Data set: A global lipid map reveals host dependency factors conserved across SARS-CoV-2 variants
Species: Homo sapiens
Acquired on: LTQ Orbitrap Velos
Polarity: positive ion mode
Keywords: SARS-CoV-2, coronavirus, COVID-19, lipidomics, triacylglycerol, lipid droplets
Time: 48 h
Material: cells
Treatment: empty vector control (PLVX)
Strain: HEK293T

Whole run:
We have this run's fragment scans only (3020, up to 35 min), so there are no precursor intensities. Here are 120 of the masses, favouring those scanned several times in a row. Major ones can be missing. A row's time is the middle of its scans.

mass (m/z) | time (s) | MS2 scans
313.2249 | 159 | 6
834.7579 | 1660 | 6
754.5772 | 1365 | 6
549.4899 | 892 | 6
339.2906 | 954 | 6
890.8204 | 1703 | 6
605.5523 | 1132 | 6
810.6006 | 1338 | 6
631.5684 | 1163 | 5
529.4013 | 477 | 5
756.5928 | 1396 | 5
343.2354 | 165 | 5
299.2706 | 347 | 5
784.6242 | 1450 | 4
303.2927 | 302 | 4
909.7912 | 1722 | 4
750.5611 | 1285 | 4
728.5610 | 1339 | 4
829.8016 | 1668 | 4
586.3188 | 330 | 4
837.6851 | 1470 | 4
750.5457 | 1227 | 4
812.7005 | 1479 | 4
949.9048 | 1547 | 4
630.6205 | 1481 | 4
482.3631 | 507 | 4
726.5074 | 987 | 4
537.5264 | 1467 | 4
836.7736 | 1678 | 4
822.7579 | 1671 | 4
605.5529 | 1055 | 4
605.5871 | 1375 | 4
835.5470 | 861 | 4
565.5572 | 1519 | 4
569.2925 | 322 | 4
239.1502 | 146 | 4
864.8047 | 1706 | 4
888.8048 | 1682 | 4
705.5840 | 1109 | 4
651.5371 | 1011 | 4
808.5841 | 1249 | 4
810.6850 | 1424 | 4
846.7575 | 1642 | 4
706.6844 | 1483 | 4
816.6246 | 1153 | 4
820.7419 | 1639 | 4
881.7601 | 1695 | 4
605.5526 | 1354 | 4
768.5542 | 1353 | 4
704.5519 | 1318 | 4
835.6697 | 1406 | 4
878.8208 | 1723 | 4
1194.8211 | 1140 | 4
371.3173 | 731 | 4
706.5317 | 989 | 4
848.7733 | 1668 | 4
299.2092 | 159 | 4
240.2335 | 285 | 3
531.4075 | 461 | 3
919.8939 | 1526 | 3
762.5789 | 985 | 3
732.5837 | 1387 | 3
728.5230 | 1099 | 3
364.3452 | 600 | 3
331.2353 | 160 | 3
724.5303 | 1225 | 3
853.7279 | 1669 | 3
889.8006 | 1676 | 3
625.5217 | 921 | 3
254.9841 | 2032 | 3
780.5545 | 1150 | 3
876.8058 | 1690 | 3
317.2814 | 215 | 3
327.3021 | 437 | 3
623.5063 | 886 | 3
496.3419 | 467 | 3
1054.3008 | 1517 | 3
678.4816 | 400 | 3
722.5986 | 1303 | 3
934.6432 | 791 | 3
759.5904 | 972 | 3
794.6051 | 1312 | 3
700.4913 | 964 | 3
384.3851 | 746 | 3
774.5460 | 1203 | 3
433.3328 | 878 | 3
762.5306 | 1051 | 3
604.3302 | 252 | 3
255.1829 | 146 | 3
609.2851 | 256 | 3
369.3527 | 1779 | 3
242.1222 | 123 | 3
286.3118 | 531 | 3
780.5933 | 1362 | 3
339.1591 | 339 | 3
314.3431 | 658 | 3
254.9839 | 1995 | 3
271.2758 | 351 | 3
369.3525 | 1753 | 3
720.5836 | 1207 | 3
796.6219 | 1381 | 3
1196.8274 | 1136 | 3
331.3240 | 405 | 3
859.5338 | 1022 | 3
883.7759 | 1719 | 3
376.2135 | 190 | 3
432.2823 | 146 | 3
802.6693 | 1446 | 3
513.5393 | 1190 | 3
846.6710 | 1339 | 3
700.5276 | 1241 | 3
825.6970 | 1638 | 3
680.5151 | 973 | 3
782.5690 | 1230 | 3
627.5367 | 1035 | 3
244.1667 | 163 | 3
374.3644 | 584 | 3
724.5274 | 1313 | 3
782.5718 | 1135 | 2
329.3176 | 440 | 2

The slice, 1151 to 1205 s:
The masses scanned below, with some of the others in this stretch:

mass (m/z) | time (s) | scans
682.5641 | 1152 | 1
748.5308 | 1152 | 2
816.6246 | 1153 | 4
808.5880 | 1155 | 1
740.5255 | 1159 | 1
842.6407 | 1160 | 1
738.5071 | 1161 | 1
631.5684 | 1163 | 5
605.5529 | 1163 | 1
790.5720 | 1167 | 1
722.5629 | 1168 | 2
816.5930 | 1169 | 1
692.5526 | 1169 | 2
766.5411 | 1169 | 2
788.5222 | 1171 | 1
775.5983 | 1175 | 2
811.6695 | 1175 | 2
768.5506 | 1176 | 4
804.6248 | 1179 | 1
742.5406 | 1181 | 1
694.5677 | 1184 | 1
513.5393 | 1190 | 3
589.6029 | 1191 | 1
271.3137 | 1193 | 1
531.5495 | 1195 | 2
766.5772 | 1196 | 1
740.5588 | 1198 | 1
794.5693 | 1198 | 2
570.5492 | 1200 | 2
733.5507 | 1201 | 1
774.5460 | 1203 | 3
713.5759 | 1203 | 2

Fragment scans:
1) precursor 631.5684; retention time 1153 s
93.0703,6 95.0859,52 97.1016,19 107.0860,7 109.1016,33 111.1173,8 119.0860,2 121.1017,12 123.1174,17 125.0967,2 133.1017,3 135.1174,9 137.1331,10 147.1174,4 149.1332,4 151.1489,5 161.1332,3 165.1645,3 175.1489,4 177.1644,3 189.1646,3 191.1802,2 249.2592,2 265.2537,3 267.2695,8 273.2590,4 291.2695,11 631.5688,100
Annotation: The ion is C41H75O4+. Estimated probability 0.99. Class: Glycerolipids.
Assigned peaks: 93.0703 = C7H9+; 95.0859 = C7H11+; 97.1016 = C7H13+; 107.0860 = C8H11+; 109.1016 = C8H13+; 111.1173 = C8H15+; 119.0860 = C9H11+; 121.1017 = C9H13+; 123.1174 = C9H15+; 125.0967 = C8H13O+; 133.1017 = C10H13+; 135.1174 = C10H15+; 137.1331 = C10H17+; 147.1174 = C11H15+; 149.1332 = C11H17+; 151.1489 = C11H19+; 161.1332 = C12H17+; 165.1645 = C12H21+; 175.1489 = C13H19+; 177.1644 = C13H21+; 189.1646 = C14H21+; 191.1802 = C14H23+; 265.2537 = C18H33O+; 267.2695 = C18H35O+; 273.2590 = C20H33+; 291.2695 = C20H35O+; 631.5688 = C41H75O4+ precursor

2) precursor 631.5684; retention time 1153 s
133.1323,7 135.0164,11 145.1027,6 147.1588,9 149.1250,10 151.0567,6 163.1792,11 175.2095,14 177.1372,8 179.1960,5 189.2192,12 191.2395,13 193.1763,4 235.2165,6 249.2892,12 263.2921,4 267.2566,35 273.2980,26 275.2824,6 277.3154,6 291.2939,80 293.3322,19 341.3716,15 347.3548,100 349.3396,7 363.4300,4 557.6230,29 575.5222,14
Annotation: Best ion formula, uncertain: C41H75O4+. This scan alone may not settle the call. Much of the strong signal is not assigned to this ion.

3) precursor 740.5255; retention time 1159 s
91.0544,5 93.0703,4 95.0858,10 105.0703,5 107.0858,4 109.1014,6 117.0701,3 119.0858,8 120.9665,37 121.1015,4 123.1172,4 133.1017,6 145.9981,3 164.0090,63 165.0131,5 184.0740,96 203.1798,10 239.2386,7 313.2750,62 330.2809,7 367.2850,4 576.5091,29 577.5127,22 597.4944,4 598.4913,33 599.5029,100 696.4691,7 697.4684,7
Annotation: The ion is C41H75NO8P+.

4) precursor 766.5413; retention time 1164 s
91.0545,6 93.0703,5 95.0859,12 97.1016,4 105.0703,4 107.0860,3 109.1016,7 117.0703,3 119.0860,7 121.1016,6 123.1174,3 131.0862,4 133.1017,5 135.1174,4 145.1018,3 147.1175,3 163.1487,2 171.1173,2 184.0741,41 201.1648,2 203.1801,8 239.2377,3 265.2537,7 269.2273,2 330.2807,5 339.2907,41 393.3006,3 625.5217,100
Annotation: The ion is C43H77NO8P+. Estimated probability 1.00.
Assigned peaks: 91.0545 = C7H7+; 93.0703 = C7H9+; 95.0859 = C7H11+; 97.1016 = C7H13+; 105.0703 = C8H9+; 109.1016 = C8H13+; 119.0860 = C9H11+; 121.1016 = C9H13+; 131.0862 = C10H11+; 133.1017 = C10H13+; 135.1174 = C10H15+; 184.0741 = C5H15NO4P+; 203.1801 = C15H23+; 265.2537 = C18H33O+; 330.2807 = C22H36NO+; 339.2907 = C21H39O3+; 625.5217 = C41H69O4+ loss of C2H8NO4P

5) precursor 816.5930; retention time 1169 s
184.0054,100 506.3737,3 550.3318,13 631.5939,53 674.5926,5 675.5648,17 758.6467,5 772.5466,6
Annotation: Best ion formula, uncertain: C48H83NO7P+. This scan alone may not settle the call. Much of the strong signal is not assigned to this ion.

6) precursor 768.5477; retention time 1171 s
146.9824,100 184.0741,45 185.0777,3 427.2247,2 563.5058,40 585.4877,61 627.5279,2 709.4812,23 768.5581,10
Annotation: Best ion formula, uncertain: C43H77NO8P+. Estimated probability 0.89. Class: Glycerophospholipids. The selected precursor is its M+2 isotope peak.

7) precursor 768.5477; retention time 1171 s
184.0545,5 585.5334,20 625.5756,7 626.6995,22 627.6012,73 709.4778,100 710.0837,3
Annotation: The ion is C43H77NO8P+. The selected precursor is its M+2 isotope peak.

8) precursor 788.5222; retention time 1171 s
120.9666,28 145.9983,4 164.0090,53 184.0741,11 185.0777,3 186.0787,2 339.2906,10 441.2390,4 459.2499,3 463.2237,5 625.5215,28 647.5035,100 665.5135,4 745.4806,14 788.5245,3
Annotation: Best ion formula, uncertain: C43H76NNaO8P+. Estimated probability 0.84. Class: Glycerophospholipids.
Assigned peaks: 164.0090 = C2H8NNaO4P+; 339.2906 = C21H39O3+; 463.2237 = C23H37NaO6P+; 647.5035 = C41H68NaO4+ loss of C2H8NO4P; 745.4806 = C41H71NaO8P+ loss of C2H5N; 788.5245 = C43H76NNaO8P+ precursor

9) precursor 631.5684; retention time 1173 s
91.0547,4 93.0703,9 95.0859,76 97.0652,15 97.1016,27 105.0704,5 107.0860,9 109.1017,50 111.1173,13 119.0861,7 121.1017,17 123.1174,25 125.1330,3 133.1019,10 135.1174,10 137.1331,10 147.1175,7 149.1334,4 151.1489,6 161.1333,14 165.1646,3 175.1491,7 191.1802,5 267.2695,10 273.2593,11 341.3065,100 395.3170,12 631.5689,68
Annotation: C41H75O4+; most likely C41H76O5 as [M+H-H2O]+. No structure assigned. Estimated probability 0.91. Class: Glycerolipids.
Assigned peaks: 93.0703 = C7H9+; 95.0859 = C7H11+; 97.0652 = C6H9O+; 97.1016 = C7H13+; 105.0704 = C8H9+; 107.0860 = C8H11+; 109.1017 = C8H13+; 111.1173 = C8H15+; 119.0861 = C9H11+; 121.1017 = C9H13+; 123.1174 = C9H15+; 133.1019 = C10H13+; 135.1174 = C10H15+; 137.1331 = C10H17+; 147.1175 = C11H15+; 149.1334 = C11H17+; 151.1489 = C11H19+; 161.1333 = C12H17+; 175.1491 = C13H19+; 191.1802 = C14H23+; 267.2695 = C18H35O+; 273.2593 = C20H33+; 341.3065 = C21H41O3+; 395.3170 = C24H43O4+; 631.5689 = C41H75O4+ precursor

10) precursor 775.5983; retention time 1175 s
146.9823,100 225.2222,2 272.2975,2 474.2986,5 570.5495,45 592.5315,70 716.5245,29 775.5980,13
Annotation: Best ion formula, uncertain: C42H84N2O8P+. This scan alone may not settle the call. Estimated probability 0.90.
Assigned peaks: 474.2986 = C24H45NO6P+; 570.5495 = C35H72NO4+; 592.5315 = C37H70NO4+ loss of C5H14NO4P; 716.5245 = C39H75NO8P+ loss of C3H9N; 775.5980 = C42H84N2O8P+ precursor

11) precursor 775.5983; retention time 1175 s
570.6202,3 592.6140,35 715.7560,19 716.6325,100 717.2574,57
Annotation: Best ion formula, uncertain: C42H84N2O8P+. This scan alone may not settle the call.

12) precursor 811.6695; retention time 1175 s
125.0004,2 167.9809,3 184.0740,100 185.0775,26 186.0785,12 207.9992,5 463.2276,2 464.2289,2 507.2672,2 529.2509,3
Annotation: Fragments are those of a sphingomyelin. Mass fits SM 42:3;O2, C47H91N2O6P, as [M+H]+. Only the total of carbons and double bonds is known.
Assigned peaks: 184.0740 = C5H15NO4P+

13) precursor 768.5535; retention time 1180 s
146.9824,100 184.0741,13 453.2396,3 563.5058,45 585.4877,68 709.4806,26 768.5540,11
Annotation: C41H80NNaO8P+; most likely C41H80NO8P as [M+Na]+. No structure assigned. Estimated probability 0.74. Class: Glycerophospholipids.
Assigned peaks: 146.9824 = C2H5NaO4P+; 709.4806 = C38H71NaO8P+ loss of C3H9N; 768.5540 = C41H80NNaO8P+ precursor

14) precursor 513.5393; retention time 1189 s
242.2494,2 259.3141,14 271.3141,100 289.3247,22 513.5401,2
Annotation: Reads as inorganic or metal-containing ion. This scan alone may not settle the call. Estimated probability 0.78.

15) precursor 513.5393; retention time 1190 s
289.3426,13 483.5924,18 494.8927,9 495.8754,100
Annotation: Reads as inorganic or metal-containing ion. Estimated probability 0.65.

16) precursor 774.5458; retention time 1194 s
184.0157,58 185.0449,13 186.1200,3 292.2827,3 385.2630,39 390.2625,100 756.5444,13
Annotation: Best ion formula, uncertain: C45H77NO7P+.

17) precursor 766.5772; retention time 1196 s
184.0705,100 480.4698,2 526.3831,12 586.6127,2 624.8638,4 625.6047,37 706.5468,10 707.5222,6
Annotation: Best ion formula, uncertain: C44H81NO7P+.

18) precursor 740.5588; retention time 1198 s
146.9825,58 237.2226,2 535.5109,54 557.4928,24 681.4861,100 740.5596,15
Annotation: Tentatively the lipid PC O-32:1 (C40H80NO7P, [M+Na]+). Estimated probability 0.55.
Assigned peaks: 146.9825 = C2H5NaO4P+; 535.5109 = C35H67O3+; 681.4861 = C37H71NaO7P+ loss of C3H9N; 740.5596 = C40H80NNaO7P+ precursor

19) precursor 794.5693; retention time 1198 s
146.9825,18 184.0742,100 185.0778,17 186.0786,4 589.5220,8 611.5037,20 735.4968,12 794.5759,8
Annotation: Best ion formula, uncertain: C43H82NNaO8P+. Estimated probability 0.67.
Assigned peaks: 146.9825 = C2H5NaO4P+; 589.5220 = C38H69O4+; 735.4968 = C40H73NaO8P+ loss of C3H9N; 794.5759 = C43H82NNaO8P+ precursor

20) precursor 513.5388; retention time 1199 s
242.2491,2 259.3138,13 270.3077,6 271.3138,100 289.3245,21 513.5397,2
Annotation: Reads as inorganic or metal-containing ion. This scan alone may not settle the call. Estimated probability 0.78.

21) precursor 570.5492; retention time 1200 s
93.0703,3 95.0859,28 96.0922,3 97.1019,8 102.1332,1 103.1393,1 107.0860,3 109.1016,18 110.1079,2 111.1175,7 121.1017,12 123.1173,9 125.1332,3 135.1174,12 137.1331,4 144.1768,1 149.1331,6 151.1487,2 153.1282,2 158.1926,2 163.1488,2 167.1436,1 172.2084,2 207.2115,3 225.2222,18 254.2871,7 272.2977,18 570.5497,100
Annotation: By mass alone: 163.1488 C12H19+, 153.1282 C10H17O+, 151.1487 C11H19+, 149.1331 C11H17+, 137.1331 C10H17+, 135.1174 C10H15+, 125.1332 C9H17+, 123.1173 C9H15+, 121.1017 C9H13+, 111.1175 C8H15+, 109.1016 C8H13+, 107.0860 C8H11+, 97.1019 C7H13+, 95.0859 C7H11+, 93.0703 C7H9+.

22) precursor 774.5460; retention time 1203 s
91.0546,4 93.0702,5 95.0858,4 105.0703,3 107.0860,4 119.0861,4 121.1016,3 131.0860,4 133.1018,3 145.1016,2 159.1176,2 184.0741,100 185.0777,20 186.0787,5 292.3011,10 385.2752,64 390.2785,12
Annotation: The ion is C45H77NO7P+. Estimated probability 0.99. Class: Glycerophospholipids.
Assigned peaks: 91.0546 = C7H7+; 93.0702 = C7H9+; 95.0858 = C7H11+; 184.0741 = C5H15NO4P+; 292.3011 = C20H38N+; 385.2752 = C25H37O3+; 390.2785 = C20H41NO4P+

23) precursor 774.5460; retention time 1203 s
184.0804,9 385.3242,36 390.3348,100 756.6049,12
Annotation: The ion is C45H77NO7P+. This scan alone may not settle the call.

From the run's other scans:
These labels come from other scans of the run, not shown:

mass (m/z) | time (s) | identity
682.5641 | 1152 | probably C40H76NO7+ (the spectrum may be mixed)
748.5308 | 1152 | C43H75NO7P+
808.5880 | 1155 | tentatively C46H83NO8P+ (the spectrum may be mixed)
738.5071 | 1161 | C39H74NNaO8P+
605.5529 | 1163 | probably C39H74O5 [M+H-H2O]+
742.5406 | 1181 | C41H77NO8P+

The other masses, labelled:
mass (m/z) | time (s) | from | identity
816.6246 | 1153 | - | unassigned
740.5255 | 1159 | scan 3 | probably C41H75NO8P+
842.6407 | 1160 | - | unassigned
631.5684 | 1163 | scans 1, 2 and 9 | probably C41H76O5 [M+H-H2O]+
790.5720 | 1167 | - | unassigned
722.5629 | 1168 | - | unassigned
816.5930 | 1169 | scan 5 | tentatively C48H83NO7P+ (the spectrum may be mixed)
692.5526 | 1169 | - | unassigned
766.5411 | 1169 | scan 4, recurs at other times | C43H77NO8P+ (perhaps background, or a peak's tail)
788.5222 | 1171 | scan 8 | tentatively C43H76NNaO8P+
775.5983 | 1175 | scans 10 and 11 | tentatively C42H84N2O8P+
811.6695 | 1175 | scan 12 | SM 42:3;O2, C47H91N2O6P [M+H]+
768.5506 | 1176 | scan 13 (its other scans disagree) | probably C41H80NO8P [M+Na]+
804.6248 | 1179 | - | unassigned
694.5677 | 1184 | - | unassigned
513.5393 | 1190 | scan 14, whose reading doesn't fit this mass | unassigned
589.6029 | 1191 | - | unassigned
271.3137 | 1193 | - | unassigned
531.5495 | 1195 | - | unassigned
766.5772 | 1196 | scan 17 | tentatively C44H81NO7P+
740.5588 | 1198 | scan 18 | tentatively PC O-32:1, C40H80NO7P [M+Na]+
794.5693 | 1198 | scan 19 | tentatively C43H82NNaO8P+
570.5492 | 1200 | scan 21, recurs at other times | unassigned (perhaps background, or a peak's tail)
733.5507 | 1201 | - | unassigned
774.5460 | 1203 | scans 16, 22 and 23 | tentatively C45H77NO7P+
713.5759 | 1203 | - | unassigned